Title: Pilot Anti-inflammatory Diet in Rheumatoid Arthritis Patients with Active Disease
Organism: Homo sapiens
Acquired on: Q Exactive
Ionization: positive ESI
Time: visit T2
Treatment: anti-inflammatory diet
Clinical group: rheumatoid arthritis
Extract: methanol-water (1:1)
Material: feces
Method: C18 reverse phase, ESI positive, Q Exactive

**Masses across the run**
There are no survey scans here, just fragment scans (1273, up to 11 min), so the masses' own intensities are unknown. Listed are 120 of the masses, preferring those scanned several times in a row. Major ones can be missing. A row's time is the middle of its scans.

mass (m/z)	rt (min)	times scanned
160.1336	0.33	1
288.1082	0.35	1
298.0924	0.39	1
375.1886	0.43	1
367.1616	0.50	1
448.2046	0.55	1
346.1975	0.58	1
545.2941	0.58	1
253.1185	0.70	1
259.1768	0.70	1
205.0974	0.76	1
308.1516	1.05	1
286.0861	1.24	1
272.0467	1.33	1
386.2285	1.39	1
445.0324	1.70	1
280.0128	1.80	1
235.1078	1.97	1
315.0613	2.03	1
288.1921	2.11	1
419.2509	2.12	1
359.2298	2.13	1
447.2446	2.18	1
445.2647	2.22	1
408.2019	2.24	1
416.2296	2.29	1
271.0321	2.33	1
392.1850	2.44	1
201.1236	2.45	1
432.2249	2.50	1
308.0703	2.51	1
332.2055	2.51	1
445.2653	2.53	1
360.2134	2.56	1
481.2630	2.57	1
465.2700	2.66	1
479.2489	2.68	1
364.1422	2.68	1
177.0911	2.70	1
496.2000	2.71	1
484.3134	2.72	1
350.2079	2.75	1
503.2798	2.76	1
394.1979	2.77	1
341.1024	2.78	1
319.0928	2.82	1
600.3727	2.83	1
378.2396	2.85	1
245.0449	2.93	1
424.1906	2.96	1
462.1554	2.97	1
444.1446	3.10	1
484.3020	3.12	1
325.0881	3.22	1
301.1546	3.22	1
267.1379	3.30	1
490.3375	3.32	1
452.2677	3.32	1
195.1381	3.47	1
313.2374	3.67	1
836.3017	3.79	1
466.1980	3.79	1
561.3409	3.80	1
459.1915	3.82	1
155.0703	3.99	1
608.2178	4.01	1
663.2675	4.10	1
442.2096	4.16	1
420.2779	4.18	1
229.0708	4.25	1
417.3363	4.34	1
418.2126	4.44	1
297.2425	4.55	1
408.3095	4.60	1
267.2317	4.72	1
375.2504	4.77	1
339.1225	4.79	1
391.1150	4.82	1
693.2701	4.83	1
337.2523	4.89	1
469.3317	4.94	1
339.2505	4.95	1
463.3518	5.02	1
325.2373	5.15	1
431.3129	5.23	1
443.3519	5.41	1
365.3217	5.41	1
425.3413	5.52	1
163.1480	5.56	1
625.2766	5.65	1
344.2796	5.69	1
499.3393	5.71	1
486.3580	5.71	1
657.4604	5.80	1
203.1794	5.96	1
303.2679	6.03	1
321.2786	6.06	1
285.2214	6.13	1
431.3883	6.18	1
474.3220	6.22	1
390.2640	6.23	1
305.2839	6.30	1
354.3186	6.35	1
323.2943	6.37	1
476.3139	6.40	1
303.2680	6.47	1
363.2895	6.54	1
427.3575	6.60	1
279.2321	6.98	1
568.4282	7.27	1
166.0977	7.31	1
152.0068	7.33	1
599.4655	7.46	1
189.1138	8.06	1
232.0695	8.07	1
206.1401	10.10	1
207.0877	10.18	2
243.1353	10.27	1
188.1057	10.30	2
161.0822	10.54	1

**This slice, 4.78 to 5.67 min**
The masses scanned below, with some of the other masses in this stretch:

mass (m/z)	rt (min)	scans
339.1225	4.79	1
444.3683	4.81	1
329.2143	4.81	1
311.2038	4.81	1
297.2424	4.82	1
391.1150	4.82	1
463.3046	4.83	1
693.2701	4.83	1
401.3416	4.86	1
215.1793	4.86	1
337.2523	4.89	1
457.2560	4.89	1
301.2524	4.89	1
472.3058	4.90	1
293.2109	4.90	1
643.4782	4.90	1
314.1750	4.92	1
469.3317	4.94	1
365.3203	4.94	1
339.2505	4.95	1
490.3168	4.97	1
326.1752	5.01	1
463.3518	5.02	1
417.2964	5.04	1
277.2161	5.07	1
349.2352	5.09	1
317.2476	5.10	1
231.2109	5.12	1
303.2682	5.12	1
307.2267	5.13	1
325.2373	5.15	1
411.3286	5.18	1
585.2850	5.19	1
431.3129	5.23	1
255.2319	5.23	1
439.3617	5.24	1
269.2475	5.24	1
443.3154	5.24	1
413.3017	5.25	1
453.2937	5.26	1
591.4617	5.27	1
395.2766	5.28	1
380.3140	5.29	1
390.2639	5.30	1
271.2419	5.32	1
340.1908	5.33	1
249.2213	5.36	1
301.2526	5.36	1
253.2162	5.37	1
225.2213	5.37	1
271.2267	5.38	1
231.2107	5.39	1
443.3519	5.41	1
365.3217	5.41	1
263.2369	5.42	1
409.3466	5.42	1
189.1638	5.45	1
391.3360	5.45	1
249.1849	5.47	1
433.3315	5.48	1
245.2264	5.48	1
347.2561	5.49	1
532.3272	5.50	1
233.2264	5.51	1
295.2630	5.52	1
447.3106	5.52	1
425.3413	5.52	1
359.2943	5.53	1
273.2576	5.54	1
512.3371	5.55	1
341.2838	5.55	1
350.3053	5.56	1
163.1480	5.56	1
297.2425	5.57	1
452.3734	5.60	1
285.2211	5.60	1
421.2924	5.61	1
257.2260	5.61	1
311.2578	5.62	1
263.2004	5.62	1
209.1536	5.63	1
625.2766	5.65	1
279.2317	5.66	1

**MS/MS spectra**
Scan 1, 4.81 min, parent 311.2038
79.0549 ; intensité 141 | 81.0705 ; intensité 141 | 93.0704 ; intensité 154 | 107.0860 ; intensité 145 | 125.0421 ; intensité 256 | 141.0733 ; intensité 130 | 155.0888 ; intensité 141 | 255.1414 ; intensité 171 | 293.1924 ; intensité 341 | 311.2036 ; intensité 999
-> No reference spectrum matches. No formula scored well. Precursor loses C4H8 to 255.1414. Fragments with one fitting formula: 107.0860 C8H11+, 93.0704 C7H9+, 81.0705 C6H9+, 79.0549 C6H7+.

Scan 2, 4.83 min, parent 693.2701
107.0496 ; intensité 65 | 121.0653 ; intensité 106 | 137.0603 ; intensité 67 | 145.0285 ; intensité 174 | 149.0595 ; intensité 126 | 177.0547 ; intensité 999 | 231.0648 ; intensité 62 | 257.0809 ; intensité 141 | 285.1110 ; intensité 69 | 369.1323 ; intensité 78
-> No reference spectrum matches. Candidate ion formulas, none certain: C25H51NaO18P+ 0.22. Fragments with one fitting formula: 137.0603 C8H9O2+, 121.0653 C8H9O+, 107.0496 C7H7O+.

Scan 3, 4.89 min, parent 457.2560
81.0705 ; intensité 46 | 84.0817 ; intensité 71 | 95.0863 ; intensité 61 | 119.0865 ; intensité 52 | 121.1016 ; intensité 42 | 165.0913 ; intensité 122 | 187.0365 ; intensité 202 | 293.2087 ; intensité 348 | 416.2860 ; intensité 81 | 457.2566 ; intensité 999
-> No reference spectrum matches. No formula scored well. Fragments with one fitting formula: 121.1016 C9H13+, 95.0863 C7H11+, 81.0705 C6H9+.

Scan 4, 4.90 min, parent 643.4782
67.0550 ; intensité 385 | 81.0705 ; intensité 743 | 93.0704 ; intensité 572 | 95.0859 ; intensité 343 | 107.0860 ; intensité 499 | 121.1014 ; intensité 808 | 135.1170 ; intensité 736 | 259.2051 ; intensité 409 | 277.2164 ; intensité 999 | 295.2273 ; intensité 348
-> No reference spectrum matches. Candidate ion formulas, none certain: C36H67O9+ 0.78. The first would be C36H66O9 as [M+H]+. If C36H67O9+: fragment formulas: 295.2273 C18H31O3+, 277.2164 C18H29O2+, 135.1170 C10H15+, 121.1014 C9H13+, 107.0860 C8H11+, 95.0859 C7H11+, 93.0704 C7H9+, 81.0705 C6H9+, 67.0550 C5H7+.

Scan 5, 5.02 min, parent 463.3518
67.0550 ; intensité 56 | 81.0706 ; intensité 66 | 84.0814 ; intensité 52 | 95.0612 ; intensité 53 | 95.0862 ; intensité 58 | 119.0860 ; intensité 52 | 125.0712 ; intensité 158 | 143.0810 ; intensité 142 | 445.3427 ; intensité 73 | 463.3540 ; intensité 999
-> Best ion formula, uncertain: C27H47N2O4+. A better scan would help confirm this.
Peaks: 67.0550 C5H7+ | 81.0706 C6H9+ | 84.0814 C5H10N+ | 95.0612 C5H7N2+ | 95.0862 C7H11+ | 119.0860 C9H11+ | 125.0712 C6H9N2O+ | 143.0810 C6H11N2O2+ | 445.3427 C27H45N2O3+ loss of H2O | 463.3540 C27H47N2O4+ (precursor)

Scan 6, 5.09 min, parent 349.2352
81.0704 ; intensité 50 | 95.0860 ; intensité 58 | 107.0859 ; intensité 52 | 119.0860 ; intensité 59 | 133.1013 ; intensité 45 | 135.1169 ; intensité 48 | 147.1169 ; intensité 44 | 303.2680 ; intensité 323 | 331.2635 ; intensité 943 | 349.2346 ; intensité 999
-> Composition C19H34NaO4+; not identified further. This ion alone may not settle the call. Much of the strong signal is not assigned to this ion.

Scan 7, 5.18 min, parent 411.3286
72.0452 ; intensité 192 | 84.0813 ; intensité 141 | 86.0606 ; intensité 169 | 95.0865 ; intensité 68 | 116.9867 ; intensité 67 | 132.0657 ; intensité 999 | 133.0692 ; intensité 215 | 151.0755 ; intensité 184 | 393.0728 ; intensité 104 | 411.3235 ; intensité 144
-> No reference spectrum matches. No formula scored well. Fragments with one fitting formula: 132.0657 C5H10NO3+, 86.0606 C4H8NO+, 84.0813 C5H10N+, 72.0452 C3H6NO+.

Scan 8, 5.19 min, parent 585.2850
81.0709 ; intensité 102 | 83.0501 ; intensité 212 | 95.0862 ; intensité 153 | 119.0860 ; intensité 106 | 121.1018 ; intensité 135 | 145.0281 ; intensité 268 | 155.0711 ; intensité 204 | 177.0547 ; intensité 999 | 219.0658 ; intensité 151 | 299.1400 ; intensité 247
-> Best ion formula, uncertain: C36H41O7+. A better scan would help confirm this.
Peaks: 81.0709 C6H9+ | 83.0501 C5H7O+ | 95.0862 C7H11+ | 119.0860 C9H11+ | 121.1018 C9H13+ | 145.0281 C9H5O2+ | 155.0711 C8H11O3+ | 177.0547 C10H9O3+ | 219.0658 C12H11O4+

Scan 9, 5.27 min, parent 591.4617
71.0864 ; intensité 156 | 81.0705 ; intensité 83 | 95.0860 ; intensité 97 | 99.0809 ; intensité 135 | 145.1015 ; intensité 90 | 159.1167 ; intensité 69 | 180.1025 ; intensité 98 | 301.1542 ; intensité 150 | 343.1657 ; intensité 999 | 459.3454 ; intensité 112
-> Best ion formula, uncertain: C36H63O6+. Much of the strong signal is not assigned to this ion.

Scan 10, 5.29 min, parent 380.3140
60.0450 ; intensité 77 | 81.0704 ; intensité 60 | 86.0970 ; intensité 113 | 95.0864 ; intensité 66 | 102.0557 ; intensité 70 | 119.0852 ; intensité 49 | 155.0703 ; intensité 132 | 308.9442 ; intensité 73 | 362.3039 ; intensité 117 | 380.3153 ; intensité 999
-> Best ion formula, uncertain: C23H42NO3+. A better scan would help confirm this.
Peaks: 60.0450 C2H6NO+ | 81.0704 C6H9+ | 86.0970 C5H12N+ | 95.0864 C7H11+ | 102.0557 C4H8NO2+ | 119.0852 C9H11+ | 155.0703 C8H11O3+ | 380.3153 C23H42NO3+ (precursor)

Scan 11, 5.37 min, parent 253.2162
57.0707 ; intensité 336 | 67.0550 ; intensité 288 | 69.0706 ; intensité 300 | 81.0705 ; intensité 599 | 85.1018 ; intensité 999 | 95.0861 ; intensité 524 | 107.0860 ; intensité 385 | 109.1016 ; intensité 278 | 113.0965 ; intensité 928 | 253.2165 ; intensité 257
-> [M+H-H2O]+ of C16H30O3; best candidate, uncertain: 10-keto palmitic acid, CCCCCCC(=O)CCCCCCCCC(=O)O. Likely class: Fatty Acyls.
Peaks: 57.0707 C4H9+ | 67.0550 C5H7+ | 69.0706 C5H9+ | 81.0705 C6H9+ | 85.1018 C6H13+ | 95.0861 C7H11+ | 107.0860 C8H11+ | 109.1016 C8H13+ | 113.0965 C7H13O+ | 253.2165 C16H29O2+ (precursor)
Ranked candidates for C16H30O3 [M+H-H2O]+: 10-keto palmitic acid, CCCCCCC(=O)CCCCCCCCC(=O)O 0.58 | none of these 0.42

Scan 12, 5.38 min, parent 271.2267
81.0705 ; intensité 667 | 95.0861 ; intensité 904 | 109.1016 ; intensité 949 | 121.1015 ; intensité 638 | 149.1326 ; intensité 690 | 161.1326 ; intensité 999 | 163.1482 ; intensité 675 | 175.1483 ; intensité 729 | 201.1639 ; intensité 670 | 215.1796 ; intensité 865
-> Comes out with scan 11, and the two masses fit one molecule, C16H30O3, as [M+H-H2O]+ there and [M+H]+ here. So this ion is probably C16H31O3+.
Peaks: 81.0705 C6H9+ | 95.0861 C7H11+ | 109.1016 C8H13+ | 121.1015 C9H13+ | 149.1326 C11H17+ | 175.1483 C13H19+ | 201.1639 C15H21+

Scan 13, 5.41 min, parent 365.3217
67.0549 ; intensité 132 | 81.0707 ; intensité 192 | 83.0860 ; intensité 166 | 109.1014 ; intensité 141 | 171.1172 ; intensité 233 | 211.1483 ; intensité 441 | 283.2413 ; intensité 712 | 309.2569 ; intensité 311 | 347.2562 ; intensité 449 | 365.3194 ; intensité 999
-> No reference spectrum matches. No formula scored well. Fragments with one fitting formula: 171.1172 C13H15+, 109.1014 C8H13+, 83.0860 C6H11+, 81.0707 C6H9+, 67.0549 C5H7+.

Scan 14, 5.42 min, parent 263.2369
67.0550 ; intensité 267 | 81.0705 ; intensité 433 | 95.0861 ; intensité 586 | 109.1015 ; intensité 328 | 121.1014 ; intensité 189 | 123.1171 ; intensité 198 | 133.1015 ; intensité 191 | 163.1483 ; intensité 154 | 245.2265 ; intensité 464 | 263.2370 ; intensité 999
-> Composition C18H31O+; not identified further. Likely class: Fatty Acyls.
Peaks: 67.0550 C5H7+ | 81.0705 C6H9+ | 95.0861 C7H11+ | 109.1015 C8H13+ | 121.1014 C9H13+ | 123.1171 C9H15+ | 133.1015 C10H13+ | 163.1483 C12H19+ | 245.2265 C18H29+ loss of H2O | 263.2370 C18H31O+ (precursor)

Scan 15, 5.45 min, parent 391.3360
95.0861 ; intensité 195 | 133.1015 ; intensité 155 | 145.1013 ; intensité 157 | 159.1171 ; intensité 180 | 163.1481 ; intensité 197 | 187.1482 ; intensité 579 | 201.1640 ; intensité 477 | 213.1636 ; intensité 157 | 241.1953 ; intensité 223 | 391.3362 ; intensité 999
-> Best ion formula, uncertain: C29H43+.
Peaks: 95.0861 C7H11+ | 133.1015 C10H13+ | 145.1013 C11H13+ | 159.1171 C12H15+ | 163.1481 C12H19+ | 187.1482 C14H19+ | 201.1640 C15H21+ | 213.1636 C16H21+ | 241.1953 C18H25+ | 391.3362 C29H43+ (precursor)

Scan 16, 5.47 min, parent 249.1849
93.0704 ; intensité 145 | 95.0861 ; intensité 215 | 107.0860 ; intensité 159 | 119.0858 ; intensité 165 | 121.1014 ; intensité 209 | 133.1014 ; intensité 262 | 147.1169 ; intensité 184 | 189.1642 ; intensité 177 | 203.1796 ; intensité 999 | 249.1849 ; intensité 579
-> Composition C16H25O2+; not identified further.
Peaks: 93.0704 C7H9+ | 95.0861 C7H11+ | 107.0860 C8H11+ | 119.0858 C9H11+ | 121.1014 C9H13+ | 133.1014 C10H13+ | 147.1169 C11H15+ | 189.1642 C14H21+ loss of C2H4O2 | 203.1796 C15H23+ loss of CH2O2 | 249.1849 C16H25O2+ (precursor)

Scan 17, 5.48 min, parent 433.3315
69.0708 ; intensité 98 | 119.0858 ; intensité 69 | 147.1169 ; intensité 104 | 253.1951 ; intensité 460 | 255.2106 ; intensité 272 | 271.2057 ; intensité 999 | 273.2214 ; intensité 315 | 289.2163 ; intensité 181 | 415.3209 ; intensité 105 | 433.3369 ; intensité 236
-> Composition C27H45O4+; not identified further.
Peaks: 69.0708 C5H9+ | 119.0858 C9H11+ | 147.1169 C11H15+ | 255.2106 C19H27+ | 271.2057 C19H27O+ | 273.2214 C19H29O+ | 289.2163 C19H29O2+ | 415.3209 C27H43O3+ loss of H2O | 433.3369 C27H45O4+ (precursor)

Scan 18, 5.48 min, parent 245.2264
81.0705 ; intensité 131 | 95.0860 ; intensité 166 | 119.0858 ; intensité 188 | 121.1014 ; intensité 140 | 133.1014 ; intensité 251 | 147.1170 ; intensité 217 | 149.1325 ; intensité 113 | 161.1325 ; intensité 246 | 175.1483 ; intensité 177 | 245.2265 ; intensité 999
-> Composition C18H29+; not identified further.
Peaks: 81.0705 C6H9+ | 95.0860 C7H11+ | 119.0858 C9H11+ | 121.1014 C9H13+ | 133.1014 C10H13+ | 147.1170 C11H15+ loss of C7H14 | 149.1325 C11H17+ loss of C7H12 | 161.1325 C12H17+ loss of C6H12 | 175.1483 C13H19+ loss of C5H10 | 245.2265 C18H29+ (precursor)

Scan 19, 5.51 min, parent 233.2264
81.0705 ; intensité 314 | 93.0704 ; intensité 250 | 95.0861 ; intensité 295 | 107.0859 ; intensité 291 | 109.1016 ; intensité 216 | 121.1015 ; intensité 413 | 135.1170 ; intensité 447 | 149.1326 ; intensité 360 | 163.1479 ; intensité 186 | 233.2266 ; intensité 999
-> Composition C17H29+; not identified further.
Peaks: 81.0705 C6H9+ | 93.0704 C7H9+ | 95.0861 C7H11+ | 107.0859 C8H11+ | 109.1016 C8H13+ | 121.1015 C9H13+ | 135.1170 C10H15+ loss of C7H14 | 149.1326 C11H17+ loss of C6H12 | 163.1479 C12H19+ loss of C5H10 | 233.2266 C17H29+ (precursor)

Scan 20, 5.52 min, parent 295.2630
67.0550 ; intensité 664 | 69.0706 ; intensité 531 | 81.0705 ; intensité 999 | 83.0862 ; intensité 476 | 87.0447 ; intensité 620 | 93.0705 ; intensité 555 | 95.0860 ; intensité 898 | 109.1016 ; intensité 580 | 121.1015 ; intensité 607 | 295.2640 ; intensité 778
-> Composition C19H35O2+; not identified further.
Peaks: 67.0550 C5H7+ | 69.0706 C5H9+ | 81.0705 C6H9+ | 83.0862 C6H11+ | 87.0447 C4H7O2+ | 93.0705 C7H9+ | 95.0860 C7H11+ | 109.1016 C8H13+ | 121.1015 C9H13+ | 295.2640 C19H35O2+ (precursor)

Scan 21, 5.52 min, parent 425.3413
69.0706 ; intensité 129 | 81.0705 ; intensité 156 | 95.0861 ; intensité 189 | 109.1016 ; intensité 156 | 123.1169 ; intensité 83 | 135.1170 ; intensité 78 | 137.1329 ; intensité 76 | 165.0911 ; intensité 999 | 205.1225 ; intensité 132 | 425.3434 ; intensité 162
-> [M+H]+ of C29H44O2; best candidate, uncertain: alpha-Tocotrienol, CC(C)=CCCC(C)=CCCC(C)=CCCC1(C)CCc2c(C)c(O)c(C)c(C)c2O1. Likely class: Prenol lipids.
Peaks: 69.0706 C5H9+ | 81.0705 C6H9+ | 95.0861 C7H11+ | 109.1016 C8H13+ | 123.1169 C9H15+ | 135.1170 C10H15+ | 137.1329 C10H17+ | 165.0911 C10H13O2+ | 205.1225 C13H17O2+ | 425.3434 C29H45O2+ (precursor)
Ranked candidates for C29H44O2 [M+H]+: alpha-Tocotrienol, CC(C)=CCCC(C)=CCCC(C)=CCCC1(C)CCc2c(C)c(O)c(C)c(C)c2O1 0.67 | C=CC(=C(C)CCC=C(C)CCCC(C)C)C1(C)CCc2c(C)c(O)c(C)c(C)c2O1 0.03 | none of these 0.30

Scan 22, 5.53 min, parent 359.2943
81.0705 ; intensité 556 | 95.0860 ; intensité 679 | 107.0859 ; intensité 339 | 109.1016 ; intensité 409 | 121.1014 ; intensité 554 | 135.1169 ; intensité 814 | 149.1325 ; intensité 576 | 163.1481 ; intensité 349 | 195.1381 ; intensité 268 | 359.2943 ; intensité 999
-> C24H40O3, seen as [M+H-H2O]+. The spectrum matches Lithocholic acid, CC(CCC(=O)O)C1CCC2C3CCC4CC(O)CCC4(C)C3CCC12C (MSI level 2). Compound class: Steroids and steroid derivatives.
Peaks: 81.0705 C6H9+ | 95.0860 C7H11+ | 107.0859 C8H11+ | 109.1016 C8H13+ | 121.1014 C9H13+ | 135.1169 C10H15+ | 149.1325 C11H17+ | 163.1481 C12H19+ | 195.1381 C12H19O2+ | 359.2943 C24H39O2+ (precursor)

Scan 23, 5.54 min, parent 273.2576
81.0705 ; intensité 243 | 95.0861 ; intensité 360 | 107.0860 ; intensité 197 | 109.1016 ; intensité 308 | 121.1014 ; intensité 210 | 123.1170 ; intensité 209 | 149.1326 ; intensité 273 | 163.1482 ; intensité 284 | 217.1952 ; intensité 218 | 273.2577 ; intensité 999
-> Composition C20H33+; not identified further.
Peaks: 81.0705 C6H9+ | 95.0861 C7H11+ | 107.0860 C8H11+ | 109.1016 C8H13+ | 121.1014 C9H13+ | 123.1170 C9H15+ | 149.1326 C11H17+ | 163.1482 C12H19+ | 217.1952 C16H25+ loss of C4H8 | 273.2577 C20H33+ (precursor)

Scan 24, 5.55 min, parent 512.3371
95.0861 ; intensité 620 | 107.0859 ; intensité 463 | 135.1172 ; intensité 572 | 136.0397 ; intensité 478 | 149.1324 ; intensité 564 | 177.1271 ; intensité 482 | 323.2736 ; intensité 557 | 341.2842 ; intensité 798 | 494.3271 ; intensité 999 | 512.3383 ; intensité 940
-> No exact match. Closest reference: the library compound, CC(Nc1cc(C(=O)O)ccc1O)C1CCC2C3CCC4CC(O)CCC4(C)C3CCC12C ([M+H]+ 456.3108), shifted by +56.0262 (+C3H4O). Formula C31H45NO5, [M+H]+. Treat the relationship as a lead only.
Peaks: 95.0861 C7H11+ | 107.0859 C8H11+ | 135.1172 C10H15+ | 136.0397 C7H6NO2+ | 149.1324 C11H17+ | 177.1271 C12H17O+ | 341.2842 C24H37O+ | 512.3383 C31H46NO5+ (precursor)

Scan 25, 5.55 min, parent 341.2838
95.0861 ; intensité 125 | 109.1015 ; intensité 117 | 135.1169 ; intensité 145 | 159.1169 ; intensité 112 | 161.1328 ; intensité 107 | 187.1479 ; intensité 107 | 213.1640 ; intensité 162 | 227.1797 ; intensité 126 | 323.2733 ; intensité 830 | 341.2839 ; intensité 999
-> Elutes with scan 22, and together they fit one molecule, C24H40O3, as [M+H-H2O]+ there and [M+H-2H2O]+ here. The ion is then C24H37O+.
Peaks: 95.0861 C7H11+ | 109.1015 C8H13+ | 135.1169 C10H15+ | 159.1169 C12H15+ | 161.1328 C12H17+ | 187.1479 C14H19+ | 213.1640 C16H21+ | 227.1797 C17H23+ | 323.2733 C24H35+ loss of H2O | 341.2839 C24H37O+ (precursor)

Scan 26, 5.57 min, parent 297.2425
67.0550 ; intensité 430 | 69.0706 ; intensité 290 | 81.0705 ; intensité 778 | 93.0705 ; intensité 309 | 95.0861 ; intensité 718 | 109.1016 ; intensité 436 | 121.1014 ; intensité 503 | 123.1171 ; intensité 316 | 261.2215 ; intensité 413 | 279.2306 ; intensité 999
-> Composition C18H33O3+; not identified further.
Peaks: 67.0550 C5H7+ | 69.0706 C5H9+ | 81.0705 C6H9+ | 93.0705 C7H9+ | 95.0861 C7H11+ | 109.1016 C8H13+ | 121.1014 C9H13+ | 123.1171 C9H15+ | 261.2215 C18H29O+ loss of 2 H2O

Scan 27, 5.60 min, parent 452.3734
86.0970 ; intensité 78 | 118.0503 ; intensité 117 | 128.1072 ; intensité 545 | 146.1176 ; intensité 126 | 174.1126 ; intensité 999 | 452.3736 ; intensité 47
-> Composition C27H50NO4+; not identified further. Likely class: Steroids and steroid derivatives. A better scan would help confirm this.
Peaks: 174.1126 C8H16NO3+ | 452.3736 C27H50NO4+ (precursor)

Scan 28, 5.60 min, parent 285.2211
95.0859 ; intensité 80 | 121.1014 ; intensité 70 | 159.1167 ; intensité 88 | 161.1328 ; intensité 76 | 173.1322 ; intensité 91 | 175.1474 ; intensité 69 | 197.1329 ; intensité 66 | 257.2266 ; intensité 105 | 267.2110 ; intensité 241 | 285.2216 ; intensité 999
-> Tentatively the lipid FA 20:5 (C20H30O2, [M+H-H2O]+).
Peaks: 95.0859 C7H11+ | 121.1014 C9H13+ | 159.1167 C12H15+ | 161.1328 C12H17+ | 173.1322 C13H17+ | 197.1329 C15H17+ loss of C5H12O | 257.2266 C19H29+ loss of CO | 267.2110 C20H27+ loss of H2O | 285.2216 C20H29O+ (precursor)

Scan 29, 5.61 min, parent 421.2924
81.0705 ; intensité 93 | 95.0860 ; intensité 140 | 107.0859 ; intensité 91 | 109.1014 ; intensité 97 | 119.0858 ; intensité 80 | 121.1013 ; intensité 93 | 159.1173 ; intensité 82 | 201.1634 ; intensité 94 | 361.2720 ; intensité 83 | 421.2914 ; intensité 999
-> Best ion formula, uncertain: C23H42NaO5+.
Peaks: 81.0705 C6H9+ | 95.0860 C7H11+ | 107.0859 C8H11+ | 109.1014 C8H13+ | 119.0858 C9H11+ | 121.1013 C9H13+ | 159.1173 C12H15+ | 201.1634 C15H21+ | 361.2720 C21H38NaO3+ loss of C2H4O2 | 421.2914 C23H42NaO5+ (precursor)

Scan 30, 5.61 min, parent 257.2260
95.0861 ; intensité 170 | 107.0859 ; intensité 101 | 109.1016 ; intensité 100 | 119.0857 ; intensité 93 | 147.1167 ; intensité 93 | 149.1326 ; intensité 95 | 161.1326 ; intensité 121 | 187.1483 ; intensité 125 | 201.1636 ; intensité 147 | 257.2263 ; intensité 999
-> Composition C19H29+; not identified further.
Peaks: 95.0861 C7H11+ | 107.0859 C8H11+ | 109.1016 C8H13+ | 119.0857 C9H11+ | 147.1167 C11H15+ | 149.1326 C11H17+ | 161.1326 C12H17+ loss of C7H12 | 187.1483 C14H19+ loss of C5H10 | 201.1636 C15H21+ loss of C4H8 | 257.2263 C19H29+ (precursor)

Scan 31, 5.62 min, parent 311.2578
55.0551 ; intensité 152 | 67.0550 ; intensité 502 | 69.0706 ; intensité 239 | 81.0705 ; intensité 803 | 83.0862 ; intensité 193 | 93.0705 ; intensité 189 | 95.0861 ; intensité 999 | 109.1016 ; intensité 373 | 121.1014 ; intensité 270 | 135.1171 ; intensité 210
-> Composition C19H35O3+; not identified further. Likely class: Fatty Acyls. Possibly formed in the source.
Peaks: 55.0551 C4H7+ | 67.0550 C5H7+ | 69.0706 C5H9+ | 81.0705 C6H9+ | 83.0862 C6H11+ | 93.0705 C7H9+ | 95.0861 C7H11+ | 109.1016 C8H13+ | 121.1014 C9H13+ | 135.1171 C10H15+

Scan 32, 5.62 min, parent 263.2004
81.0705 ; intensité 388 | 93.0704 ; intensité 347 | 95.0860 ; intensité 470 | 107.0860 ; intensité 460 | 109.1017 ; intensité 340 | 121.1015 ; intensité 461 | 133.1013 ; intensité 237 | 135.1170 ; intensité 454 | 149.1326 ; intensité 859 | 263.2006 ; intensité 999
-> Composition C17H27O2+; not identified further.
Peaks: 81.0705 C6H9+ | 93.0704 C7H9+ | 95.0860 C7H11+ | 107.0860 C8H11+ | 109.1017 C8H13+ | 121.1015 C9H13+ | 133.1013 C10H13+ | 135.1170 C10H15+ | 149.1326 C11H17+ | 263.2006 C17H27O2+ (precursor)

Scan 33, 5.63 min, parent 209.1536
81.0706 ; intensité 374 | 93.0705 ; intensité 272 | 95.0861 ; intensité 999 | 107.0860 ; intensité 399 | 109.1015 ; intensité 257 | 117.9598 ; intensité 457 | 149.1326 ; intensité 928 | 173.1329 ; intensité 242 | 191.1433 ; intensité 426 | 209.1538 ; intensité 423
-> Composition C13H21O2+; not identified further.
Peaks: 81.0706 C6H9+ | 93.0705 C7H9+ | 95.0861 C7H11+ | 107.0860 C8H11+ | 109.1015 C8H13+ | 149.1326 C11H17+ loss of C2H4O2 | 173.1329 C13H17+ loss of 2 H2O | 191.1433 C13H19O+ loss of H2O | 209.1538 C13H21O2+ (precursor)

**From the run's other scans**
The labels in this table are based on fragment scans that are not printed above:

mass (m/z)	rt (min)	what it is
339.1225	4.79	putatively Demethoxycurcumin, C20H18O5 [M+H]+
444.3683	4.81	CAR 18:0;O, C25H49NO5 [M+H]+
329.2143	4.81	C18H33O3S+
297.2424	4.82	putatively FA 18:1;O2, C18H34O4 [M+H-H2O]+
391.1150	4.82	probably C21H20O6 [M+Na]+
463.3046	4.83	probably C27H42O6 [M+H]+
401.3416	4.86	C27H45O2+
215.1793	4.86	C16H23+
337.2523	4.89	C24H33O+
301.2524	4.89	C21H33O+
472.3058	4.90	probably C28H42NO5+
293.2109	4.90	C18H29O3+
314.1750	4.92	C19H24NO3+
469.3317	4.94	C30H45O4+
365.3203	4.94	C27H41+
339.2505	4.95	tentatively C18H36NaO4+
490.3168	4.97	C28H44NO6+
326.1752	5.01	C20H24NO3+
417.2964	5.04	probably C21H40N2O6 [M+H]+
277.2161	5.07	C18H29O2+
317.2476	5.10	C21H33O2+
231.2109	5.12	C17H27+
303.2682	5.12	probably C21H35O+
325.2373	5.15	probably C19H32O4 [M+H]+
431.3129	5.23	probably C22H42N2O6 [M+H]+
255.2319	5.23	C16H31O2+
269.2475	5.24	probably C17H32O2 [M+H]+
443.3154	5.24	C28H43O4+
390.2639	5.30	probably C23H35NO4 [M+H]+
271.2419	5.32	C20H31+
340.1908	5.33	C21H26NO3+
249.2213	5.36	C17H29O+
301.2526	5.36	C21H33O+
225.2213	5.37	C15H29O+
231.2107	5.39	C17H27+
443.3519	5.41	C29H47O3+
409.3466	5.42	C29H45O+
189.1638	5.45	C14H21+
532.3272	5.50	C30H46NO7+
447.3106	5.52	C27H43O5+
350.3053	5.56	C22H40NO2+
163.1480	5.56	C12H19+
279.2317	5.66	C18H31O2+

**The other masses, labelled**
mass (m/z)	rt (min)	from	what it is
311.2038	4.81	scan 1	unassigned
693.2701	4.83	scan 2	unassigned
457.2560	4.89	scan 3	unassigned
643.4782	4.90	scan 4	unassigned
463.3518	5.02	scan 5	tentatively C27H47N2O4+
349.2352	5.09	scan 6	probably C19H34NaO4+ (the spectrum may be mixed)
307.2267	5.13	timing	probably [M+H-H2O]+ of the molecule that gives 325.2373 (C19H32O4)
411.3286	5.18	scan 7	unassigned
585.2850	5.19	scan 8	tentatively C36H41O7+
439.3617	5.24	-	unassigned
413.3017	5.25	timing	probably [M+H-H2O]+ of the molecule that gives 431.3129 (C22H42N2O6)
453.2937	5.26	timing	probably [M+Na]+ of the molecule that gives 431.3129 (C22H42N2O6)
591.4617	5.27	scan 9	tentatively C36H63O6+ (the spectrum may be mixed)
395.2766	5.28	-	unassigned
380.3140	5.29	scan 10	tentatively C23H42NO3+
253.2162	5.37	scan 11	tentatively 10-keto palmitic acid, C16H30O3 [M+H-H2O]+
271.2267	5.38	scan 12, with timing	probably [M+H]+ of the molecule that gives 253.2162 (tentatively 10-keto palmitic acid)
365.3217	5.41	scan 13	unassigned
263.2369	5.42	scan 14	C18H31O+
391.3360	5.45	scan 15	tentatively C29H43+
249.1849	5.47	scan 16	C16H25O2+
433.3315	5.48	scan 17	C27H45O4+
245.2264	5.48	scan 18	C18H29+
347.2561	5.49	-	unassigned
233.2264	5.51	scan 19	C17H29+
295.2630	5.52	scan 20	C19H35O2+
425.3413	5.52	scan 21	tentatively alpha-Tocotrienol, C29H44O2 [M+H]+
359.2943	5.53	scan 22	putatively Lithocholic acid, C24H40O3 [M+H-H2O]+
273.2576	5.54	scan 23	C20H33+
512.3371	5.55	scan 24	probably C31H45NO5 [M+H]+
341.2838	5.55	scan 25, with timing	probably [M+H-2H2O]+ of the molecule that gives 359.2943 (putatively Lithocholic acid)
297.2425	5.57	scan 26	C18H33O3+
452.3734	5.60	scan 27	probably C27H50NO4+
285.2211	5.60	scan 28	tentatively FA 20:5, C20H30O2 [M+H-H2O]+
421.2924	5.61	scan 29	tentatively C23H42NaO5+
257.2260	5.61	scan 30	C19H29+
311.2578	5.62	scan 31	C19H35O3+
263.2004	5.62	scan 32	C17H27O2+
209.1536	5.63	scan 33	C13H21O2+
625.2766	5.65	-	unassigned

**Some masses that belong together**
- At 5.15 min, 2 masses probably come from one molecule, C19H32O4: 325.2373 [M+H]+ and 307.2267 [M+H-H2O]+.
- At 5.23 min, 3 masses probably come from one molecule, C22H42N2O6: 431.3129 [M+H]+, 453.2937 [M+Na]+ and 413.3017 [M+H-H2O]+.
- At 5.37 min, 2 masses probably come from one molecule, tentatively 10-keto palmitic acid (C16H30O3): 253.2162 [M+H-H2O]+ and 271.2267 [M+H]+.
- At 5.53 min, 2 masses probably come from one molecule, putatively Lithocholic acid (C24H40O3): 359.2943 [M+H-H2O]+ and 341.2838 [M+H-2H2O]+.